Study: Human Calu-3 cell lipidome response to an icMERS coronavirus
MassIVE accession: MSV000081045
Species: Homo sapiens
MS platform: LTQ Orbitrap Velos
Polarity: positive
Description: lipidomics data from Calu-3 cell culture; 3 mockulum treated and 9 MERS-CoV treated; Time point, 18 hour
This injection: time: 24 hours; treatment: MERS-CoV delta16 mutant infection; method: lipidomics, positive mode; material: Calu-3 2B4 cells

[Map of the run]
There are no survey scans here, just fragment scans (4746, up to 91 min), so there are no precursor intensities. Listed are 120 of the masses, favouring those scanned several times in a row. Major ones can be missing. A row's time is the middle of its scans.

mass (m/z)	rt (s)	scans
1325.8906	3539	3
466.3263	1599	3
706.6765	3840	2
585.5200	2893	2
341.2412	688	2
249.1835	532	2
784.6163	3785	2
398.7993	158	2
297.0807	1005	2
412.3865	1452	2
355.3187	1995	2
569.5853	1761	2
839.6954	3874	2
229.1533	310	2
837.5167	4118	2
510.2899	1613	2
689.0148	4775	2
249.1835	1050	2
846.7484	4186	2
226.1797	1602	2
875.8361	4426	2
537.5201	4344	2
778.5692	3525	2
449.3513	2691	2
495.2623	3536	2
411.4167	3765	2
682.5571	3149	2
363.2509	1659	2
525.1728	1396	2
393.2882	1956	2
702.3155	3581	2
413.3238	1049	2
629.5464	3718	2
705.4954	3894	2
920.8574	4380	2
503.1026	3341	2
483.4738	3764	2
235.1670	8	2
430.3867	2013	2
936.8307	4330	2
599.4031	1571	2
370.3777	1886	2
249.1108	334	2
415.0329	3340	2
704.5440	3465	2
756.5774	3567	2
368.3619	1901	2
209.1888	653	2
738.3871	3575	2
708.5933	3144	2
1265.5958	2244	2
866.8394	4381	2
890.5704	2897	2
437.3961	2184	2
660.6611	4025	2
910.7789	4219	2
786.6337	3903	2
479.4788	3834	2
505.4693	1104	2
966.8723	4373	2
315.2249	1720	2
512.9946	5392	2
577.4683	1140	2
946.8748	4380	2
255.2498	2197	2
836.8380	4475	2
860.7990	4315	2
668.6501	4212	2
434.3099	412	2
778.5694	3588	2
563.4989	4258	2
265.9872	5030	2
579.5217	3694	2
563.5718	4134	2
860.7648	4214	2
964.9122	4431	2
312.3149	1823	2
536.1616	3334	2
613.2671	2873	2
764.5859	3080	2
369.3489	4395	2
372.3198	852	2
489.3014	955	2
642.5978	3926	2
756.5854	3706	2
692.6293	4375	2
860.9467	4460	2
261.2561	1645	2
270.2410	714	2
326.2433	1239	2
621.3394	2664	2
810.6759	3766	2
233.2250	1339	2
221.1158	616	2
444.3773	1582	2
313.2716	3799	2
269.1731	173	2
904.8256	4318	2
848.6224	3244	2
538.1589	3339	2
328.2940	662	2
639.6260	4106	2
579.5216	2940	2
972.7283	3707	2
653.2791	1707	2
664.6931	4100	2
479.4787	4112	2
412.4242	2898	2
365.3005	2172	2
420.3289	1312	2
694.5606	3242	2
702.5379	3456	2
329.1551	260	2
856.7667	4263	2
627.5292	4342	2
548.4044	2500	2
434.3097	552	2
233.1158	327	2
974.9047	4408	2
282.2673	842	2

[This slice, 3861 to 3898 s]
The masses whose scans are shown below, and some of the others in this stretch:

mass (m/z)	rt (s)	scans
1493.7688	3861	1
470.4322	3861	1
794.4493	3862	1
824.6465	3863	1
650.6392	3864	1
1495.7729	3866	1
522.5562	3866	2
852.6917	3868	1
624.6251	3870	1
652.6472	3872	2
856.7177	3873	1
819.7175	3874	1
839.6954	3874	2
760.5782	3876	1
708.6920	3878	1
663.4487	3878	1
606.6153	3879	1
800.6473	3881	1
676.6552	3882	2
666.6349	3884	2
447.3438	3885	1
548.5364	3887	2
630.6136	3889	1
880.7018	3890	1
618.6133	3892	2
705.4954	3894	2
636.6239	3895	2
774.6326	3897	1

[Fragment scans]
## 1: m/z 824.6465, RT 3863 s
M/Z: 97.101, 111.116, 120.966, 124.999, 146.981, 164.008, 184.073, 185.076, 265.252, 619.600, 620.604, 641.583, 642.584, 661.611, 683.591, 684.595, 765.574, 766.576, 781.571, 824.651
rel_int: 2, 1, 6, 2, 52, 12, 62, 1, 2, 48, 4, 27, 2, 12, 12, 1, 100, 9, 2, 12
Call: A weak lead: PC O-38:1, C46H92NO7P, [M+Na]+.
Assigned peaks:
- 146.981 = C2H5NaO4P+
- 164.008 = C2H8NNaO4P+
- 765.574 = C43H83NaO7P+ (loss of C3H9N)
- 824.651 = C46H92NNaO7P+ (precursor)

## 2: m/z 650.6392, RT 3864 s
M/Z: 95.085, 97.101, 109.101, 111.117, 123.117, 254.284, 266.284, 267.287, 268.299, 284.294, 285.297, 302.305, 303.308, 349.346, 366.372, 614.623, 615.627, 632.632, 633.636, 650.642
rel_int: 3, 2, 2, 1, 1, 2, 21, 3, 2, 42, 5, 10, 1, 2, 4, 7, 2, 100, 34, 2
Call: A weak lead: Cer 42:1;O2, C42H83NO3, [M+H]+.
Assigned peaks:
- 266.284 = C18H36N+
- 284.294 = C18H38NO+
- 302.305 = C18H40NO2+
- 614.623 = C42H80NO+ (loss of 2 H2O)
- 632.632 = C42H82NO2+ (loss of H2O)
- 650.642 = C42H84NO3+ (precursor)

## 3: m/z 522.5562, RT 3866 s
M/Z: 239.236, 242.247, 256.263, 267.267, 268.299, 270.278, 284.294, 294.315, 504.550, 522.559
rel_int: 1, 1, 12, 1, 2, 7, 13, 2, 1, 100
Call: Ion C35H72NO+, likely [M+H]+ of C35H71NO; structure open.
Assigned peaks:
- 239.236 = C16H31O+
- 242.247 = C15H32NO+
- 256.263 = C16H34NO+
- 267.267 = C18H35O+
- 268.299 = C18H38N+
- 270.278 = C17H36NO+
- 284.294 = C18H38NO+
- 294.315 = C20H40N+
- 504.550 = C35H70N+ (loss of H2O)
- 522.559 = C35H72NO+ (precursor)
Chance of each structure for C35H71NO [M+H]+:
- N-heptadecyloctadecanamide, CCCCCCCCCCCCCCCCCNC(=O)CCCCCCCCCCCCCCCCC 0.23
- CCCCCCCCCCCCCCCCCCCNC(=O)CCCCCCCCCCCCCCC (in silico) 0.13
- N-octadecylheptadecanamide, CCCCCCCCCCCCCCCCCCNC(=O)CCCCCCCCCCCCCCCC 0.03
- not listed 0.61

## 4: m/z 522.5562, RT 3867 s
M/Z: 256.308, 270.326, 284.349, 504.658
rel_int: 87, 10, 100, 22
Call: Tentative composition C35H72NO+. This scan alone may not settle the call.

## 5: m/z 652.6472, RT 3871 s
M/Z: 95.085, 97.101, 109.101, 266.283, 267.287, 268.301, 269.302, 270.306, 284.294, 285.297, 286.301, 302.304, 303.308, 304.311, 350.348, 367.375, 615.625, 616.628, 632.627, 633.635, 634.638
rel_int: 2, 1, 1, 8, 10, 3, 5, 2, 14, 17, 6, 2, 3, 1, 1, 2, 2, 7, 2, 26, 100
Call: The ion is C42H84NO3+. What was isolated is the M+2 isotope of that ion.

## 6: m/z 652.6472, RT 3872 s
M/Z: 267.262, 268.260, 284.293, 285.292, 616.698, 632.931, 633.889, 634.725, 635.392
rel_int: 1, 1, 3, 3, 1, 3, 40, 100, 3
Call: Likely inorganic or metal-containing ion.

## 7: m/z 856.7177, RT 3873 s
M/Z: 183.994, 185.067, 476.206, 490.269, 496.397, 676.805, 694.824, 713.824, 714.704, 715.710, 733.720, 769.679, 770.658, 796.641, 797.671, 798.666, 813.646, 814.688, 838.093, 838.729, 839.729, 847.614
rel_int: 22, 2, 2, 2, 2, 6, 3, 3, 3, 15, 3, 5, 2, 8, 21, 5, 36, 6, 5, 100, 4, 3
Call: Tentative composition C50H98NO9+. This scan alone may not settle the call. Much of the strong signal is not assigned to this ion.

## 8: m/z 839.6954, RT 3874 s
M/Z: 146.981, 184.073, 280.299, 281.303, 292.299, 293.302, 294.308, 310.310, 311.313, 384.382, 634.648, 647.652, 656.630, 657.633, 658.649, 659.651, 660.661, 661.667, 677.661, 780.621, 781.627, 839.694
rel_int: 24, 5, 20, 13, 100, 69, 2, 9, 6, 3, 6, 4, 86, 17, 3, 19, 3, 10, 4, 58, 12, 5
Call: A weak lead: SM 42:0;O2, C47H97N2O6P, [M+Na]+.
Assigned peaks:
- 146.981 = C2H5NaO4P+
- 280.299 = C19H38N+
- 292.299 = C20H38N+
- 310.310 = C20H40NO+
- 634.648 = C42H84NO2+
- 780.621 = C44H88NNaO6P+ (loss of C3H9N)
- 839.694 = C47H97N2NaO6P+ (precursor)

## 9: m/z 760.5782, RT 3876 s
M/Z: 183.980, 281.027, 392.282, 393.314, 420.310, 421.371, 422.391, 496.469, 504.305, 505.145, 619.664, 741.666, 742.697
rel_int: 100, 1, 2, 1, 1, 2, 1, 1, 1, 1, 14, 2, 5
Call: Tentative composition C42H83NO8P+. This scan alone may not settle the call.

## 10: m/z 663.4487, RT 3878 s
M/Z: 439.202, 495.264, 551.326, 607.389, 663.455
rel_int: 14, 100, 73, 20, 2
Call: Likely Tris(2,4-di-tert-butylphenyl)phosphate, CC(C)(C)c1ccc(OP(=O)(Oc2ccc(C(C)(C)C)cc2C(C)(C)C)Oc2ccc(C(C)(C)C)cc2C(C)(C)C)c(C(C)(C)C)c1 or a close isomer (C42H63O4P, [M+H]+). Likely class: Organic phosphoric acids and derivatives.
Assigned peaks:
- 439.202 = C26H32O4P+
- 495.264 = C30H40O4P+
- 551.326 = C34H48O4P+
- 607.389 = C38H56O4P+ (loss of C4H8)
- 663.455 = C42H64O4P+ (precursor)
Chance of each structure for C42H63O4P [M+H]+:
- Tris(2,4-di-tert-butylphenyl)phosphate, CC(C)(C)c1ccc(OP(=O)(Oc2ccc(C(C)(C)C)cc2C(C)(C)C)Oc2ccc(C(C)(C)C)cc2C(C)(C)C)c(C(C)(C)C)c1 0.40
- tris(3,5-ditert-butylphenyl) phosphate, CC(C)(C)c1cc(OP(=O)(Oc2cc(C(C)(C)C)cc(C(C)(C)C)c2)Oc2cc(C(C)(C)C)cc(C(C)(C)C)c2)cc(C(C)(C)C)c1 0.04
- not listed 0.56

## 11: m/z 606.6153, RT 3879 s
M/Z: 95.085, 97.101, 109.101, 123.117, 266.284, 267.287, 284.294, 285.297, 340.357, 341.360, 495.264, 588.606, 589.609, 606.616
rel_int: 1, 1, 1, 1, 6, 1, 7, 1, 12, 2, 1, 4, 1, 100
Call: A weak lead: Cer 40:0;O2, C40H81NO3, [M+H-H2O]+.
Assigned peaks:
- 95.085 = C7H11+
- 97.101 = C7H13+
- 109.101 = C8H13+
- 123.117 = C9H15+
- 266.284 = C18H36N+
- 284.294 = C18H38NO+
- 340.357 = C22H46NO+
- 588.606 = C40H78NO+ (loss of H2O)
- 606.616 = C40H80NO2+ (precursor)

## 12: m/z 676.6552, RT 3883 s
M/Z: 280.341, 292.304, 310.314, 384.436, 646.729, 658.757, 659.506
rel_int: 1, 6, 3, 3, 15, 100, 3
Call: Tentative composition C44H86NO3+. Much of the strong signal is not assigned to this ion.

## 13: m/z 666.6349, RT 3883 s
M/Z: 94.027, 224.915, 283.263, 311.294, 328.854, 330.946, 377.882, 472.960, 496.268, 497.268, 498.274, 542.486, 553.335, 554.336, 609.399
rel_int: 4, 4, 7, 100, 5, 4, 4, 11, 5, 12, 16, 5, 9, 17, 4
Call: Tentative composition C42H84NO4+.
Assigned peaks:
- 283.263 = C18H35O2+
- 311.294 = C20H39O2+
Chance of each structure for C42H84NO4 [M]+:
- dimethylbis[2-(octadecanoyloxy)ethyl]azanium, CCCCCCCCCCCCCCCCCC(=O)OCC[N+](C)(C)CCOC(=O)CCCCCCCCCCCCCCCCC 0.36
- not listed 0.64

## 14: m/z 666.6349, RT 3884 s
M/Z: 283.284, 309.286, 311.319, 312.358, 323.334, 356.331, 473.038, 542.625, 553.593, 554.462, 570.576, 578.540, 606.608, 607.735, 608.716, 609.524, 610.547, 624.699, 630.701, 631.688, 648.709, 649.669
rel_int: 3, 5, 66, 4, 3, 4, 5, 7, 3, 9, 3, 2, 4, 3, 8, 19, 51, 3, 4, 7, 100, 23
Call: Tentative composition C42H84NO4+.

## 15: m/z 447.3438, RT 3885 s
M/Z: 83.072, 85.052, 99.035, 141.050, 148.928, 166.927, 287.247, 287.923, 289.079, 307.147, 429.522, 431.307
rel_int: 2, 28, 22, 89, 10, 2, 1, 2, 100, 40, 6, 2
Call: Tentative composition C28H47O4+. This scan alone may not settle the call. Much of the strong signal is not assigned to this ion.

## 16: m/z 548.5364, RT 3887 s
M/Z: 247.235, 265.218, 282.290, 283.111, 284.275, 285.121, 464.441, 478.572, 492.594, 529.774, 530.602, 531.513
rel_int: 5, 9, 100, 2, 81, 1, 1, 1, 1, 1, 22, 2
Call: The ion is C36H70NO2+. This scan alone may not settle the call.

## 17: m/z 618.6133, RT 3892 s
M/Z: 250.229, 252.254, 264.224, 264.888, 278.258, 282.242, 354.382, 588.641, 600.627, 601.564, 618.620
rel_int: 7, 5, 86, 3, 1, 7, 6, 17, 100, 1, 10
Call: The ion is C41H80NO2+. This scan alone may not settle the call. Much of the strong signal is not assigned to this ion.

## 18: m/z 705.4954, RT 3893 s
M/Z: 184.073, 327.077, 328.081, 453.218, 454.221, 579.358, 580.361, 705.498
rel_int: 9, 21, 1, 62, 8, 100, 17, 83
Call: Tentative composition C45H70O4P+. This scan alone may not settle the call.
Assigned peaks:
- 327.077 = C18H16O4P+
- 453.218 = C27H34O4P+
- 579.358 = C36H52O4P+
- 705.498 = C45H70O4P+ (precursor)
Chance of each structure for C45H69O4P [M+H]+:
- tris(4-nonylphenyl) phosphate, CCCCCCCCCc1ccc(OP(=O)(Oc2ccc(CCCCCCCCC)cc2)Oc2ccc(CCCCCCCCC)cc2)cc1 0.05
- tris(2-nonylphenyl) phosphate, CCCCCCCCCc1ccccc1OP(=O)(Oc1ccccc1CCCCCCCCC)Oc1ccccc1CCCCCCCCC 0.05
- not listed 0.90

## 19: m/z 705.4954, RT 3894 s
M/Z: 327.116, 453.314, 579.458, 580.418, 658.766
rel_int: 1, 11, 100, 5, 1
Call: Tentative composition C45H70O4P+. This scan alone may not settle the call.

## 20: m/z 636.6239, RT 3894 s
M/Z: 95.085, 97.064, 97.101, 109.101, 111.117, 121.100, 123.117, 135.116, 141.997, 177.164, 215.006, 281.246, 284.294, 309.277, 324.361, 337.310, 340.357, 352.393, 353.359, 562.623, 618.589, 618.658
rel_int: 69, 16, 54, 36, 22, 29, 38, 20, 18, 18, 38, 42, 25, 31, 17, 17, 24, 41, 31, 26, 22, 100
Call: Tentative composition C41H82NO3+.
Assigned peaks:
- 95.085 = C7H11+
- 97.064 = C6H9O+
- 97.101 = C7H13+
- 109.101 = C8H13+
- 111.117 = C8H15+
- 121.100 = C9H13+
- 123.117 = C9H15+
- 135.116 = C10H15+
- 177.164 = C13H21+
- 281.246 = C18H33O2+
- 284.294 = C18H38NO+
- 309.277 = C20H37O2+
- 324.361 = C22H46N+
- 337.310 = C22H41O2+
- 340.357 = C22H46NO+
- 352.393 = C24H50N+

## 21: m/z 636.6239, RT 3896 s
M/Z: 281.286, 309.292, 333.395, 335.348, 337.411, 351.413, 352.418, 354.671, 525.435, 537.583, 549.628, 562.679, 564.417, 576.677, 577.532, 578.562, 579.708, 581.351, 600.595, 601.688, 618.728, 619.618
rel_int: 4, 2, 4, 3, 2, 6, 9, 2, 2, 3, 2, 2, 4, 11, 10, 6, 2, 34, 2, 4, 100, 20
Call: Tentative composition C41H82NO3+. This scan alone may not settle the call.

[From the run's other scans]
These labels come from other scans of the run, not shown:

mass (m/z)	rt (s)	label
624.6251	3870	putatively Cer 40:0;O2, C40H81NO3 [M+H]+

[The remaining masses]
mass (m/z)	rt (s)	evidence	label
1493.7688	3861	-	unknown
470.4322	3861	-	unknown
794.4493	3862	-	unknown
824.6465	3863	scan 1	tentatively PC O-38:1, C46H92NO7P [M+Na]+
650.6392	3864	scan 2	tentatively Cer 42:1;O2, C42H83NO3 [M+H]+
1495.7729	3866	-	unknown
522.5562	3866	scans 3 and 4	probably C35H71NO [M+H]+
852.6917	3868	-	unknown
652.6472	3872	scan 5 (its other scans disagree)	perhaps an isotope peak of C42H84NO3+
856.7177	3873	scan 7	tentatively C50H98NO9+ (the spectrum may be mixed)
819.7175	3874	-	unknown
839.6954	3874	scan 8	tentatively SM 42:0;O2, C47H97N2O6P [M+Na]+
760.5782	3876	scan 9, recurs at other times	tentatively C42H83NO8P+ (perhaps background, or a peak's tail)
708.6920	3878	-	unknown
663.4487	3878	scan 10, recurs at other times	likely Tris(2,4-di-tert-butylphenyl)phosphate or an isomer, C42H63O4P [M+H]+, usually a lab contaminant (perhaps background, or a peak's tail)
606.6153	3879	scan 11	tentatively Cer 40:0;O2, C40H81NO3 [M+H-H2O]+
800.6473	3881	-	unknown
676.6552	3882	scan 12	tentatively C44H86NO3+ (the spectrum may be mixed)
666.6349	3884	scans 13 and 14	tentatively C42H84NO4+
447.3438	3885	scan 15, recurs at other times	tentatively C28H47O4+ (the spectrum may be mixed) (perhaps background, or a peak's tail)
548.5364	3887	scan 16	probably C36H70NO2+
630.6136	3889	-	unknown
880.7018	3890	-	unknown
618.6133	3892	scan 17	probably C41H80NO2+ (the spectrum may be mixed)
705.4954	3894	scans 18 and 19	tentatively C45H70O4P+
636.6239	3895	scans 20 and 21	tentatively C41H82NO3+
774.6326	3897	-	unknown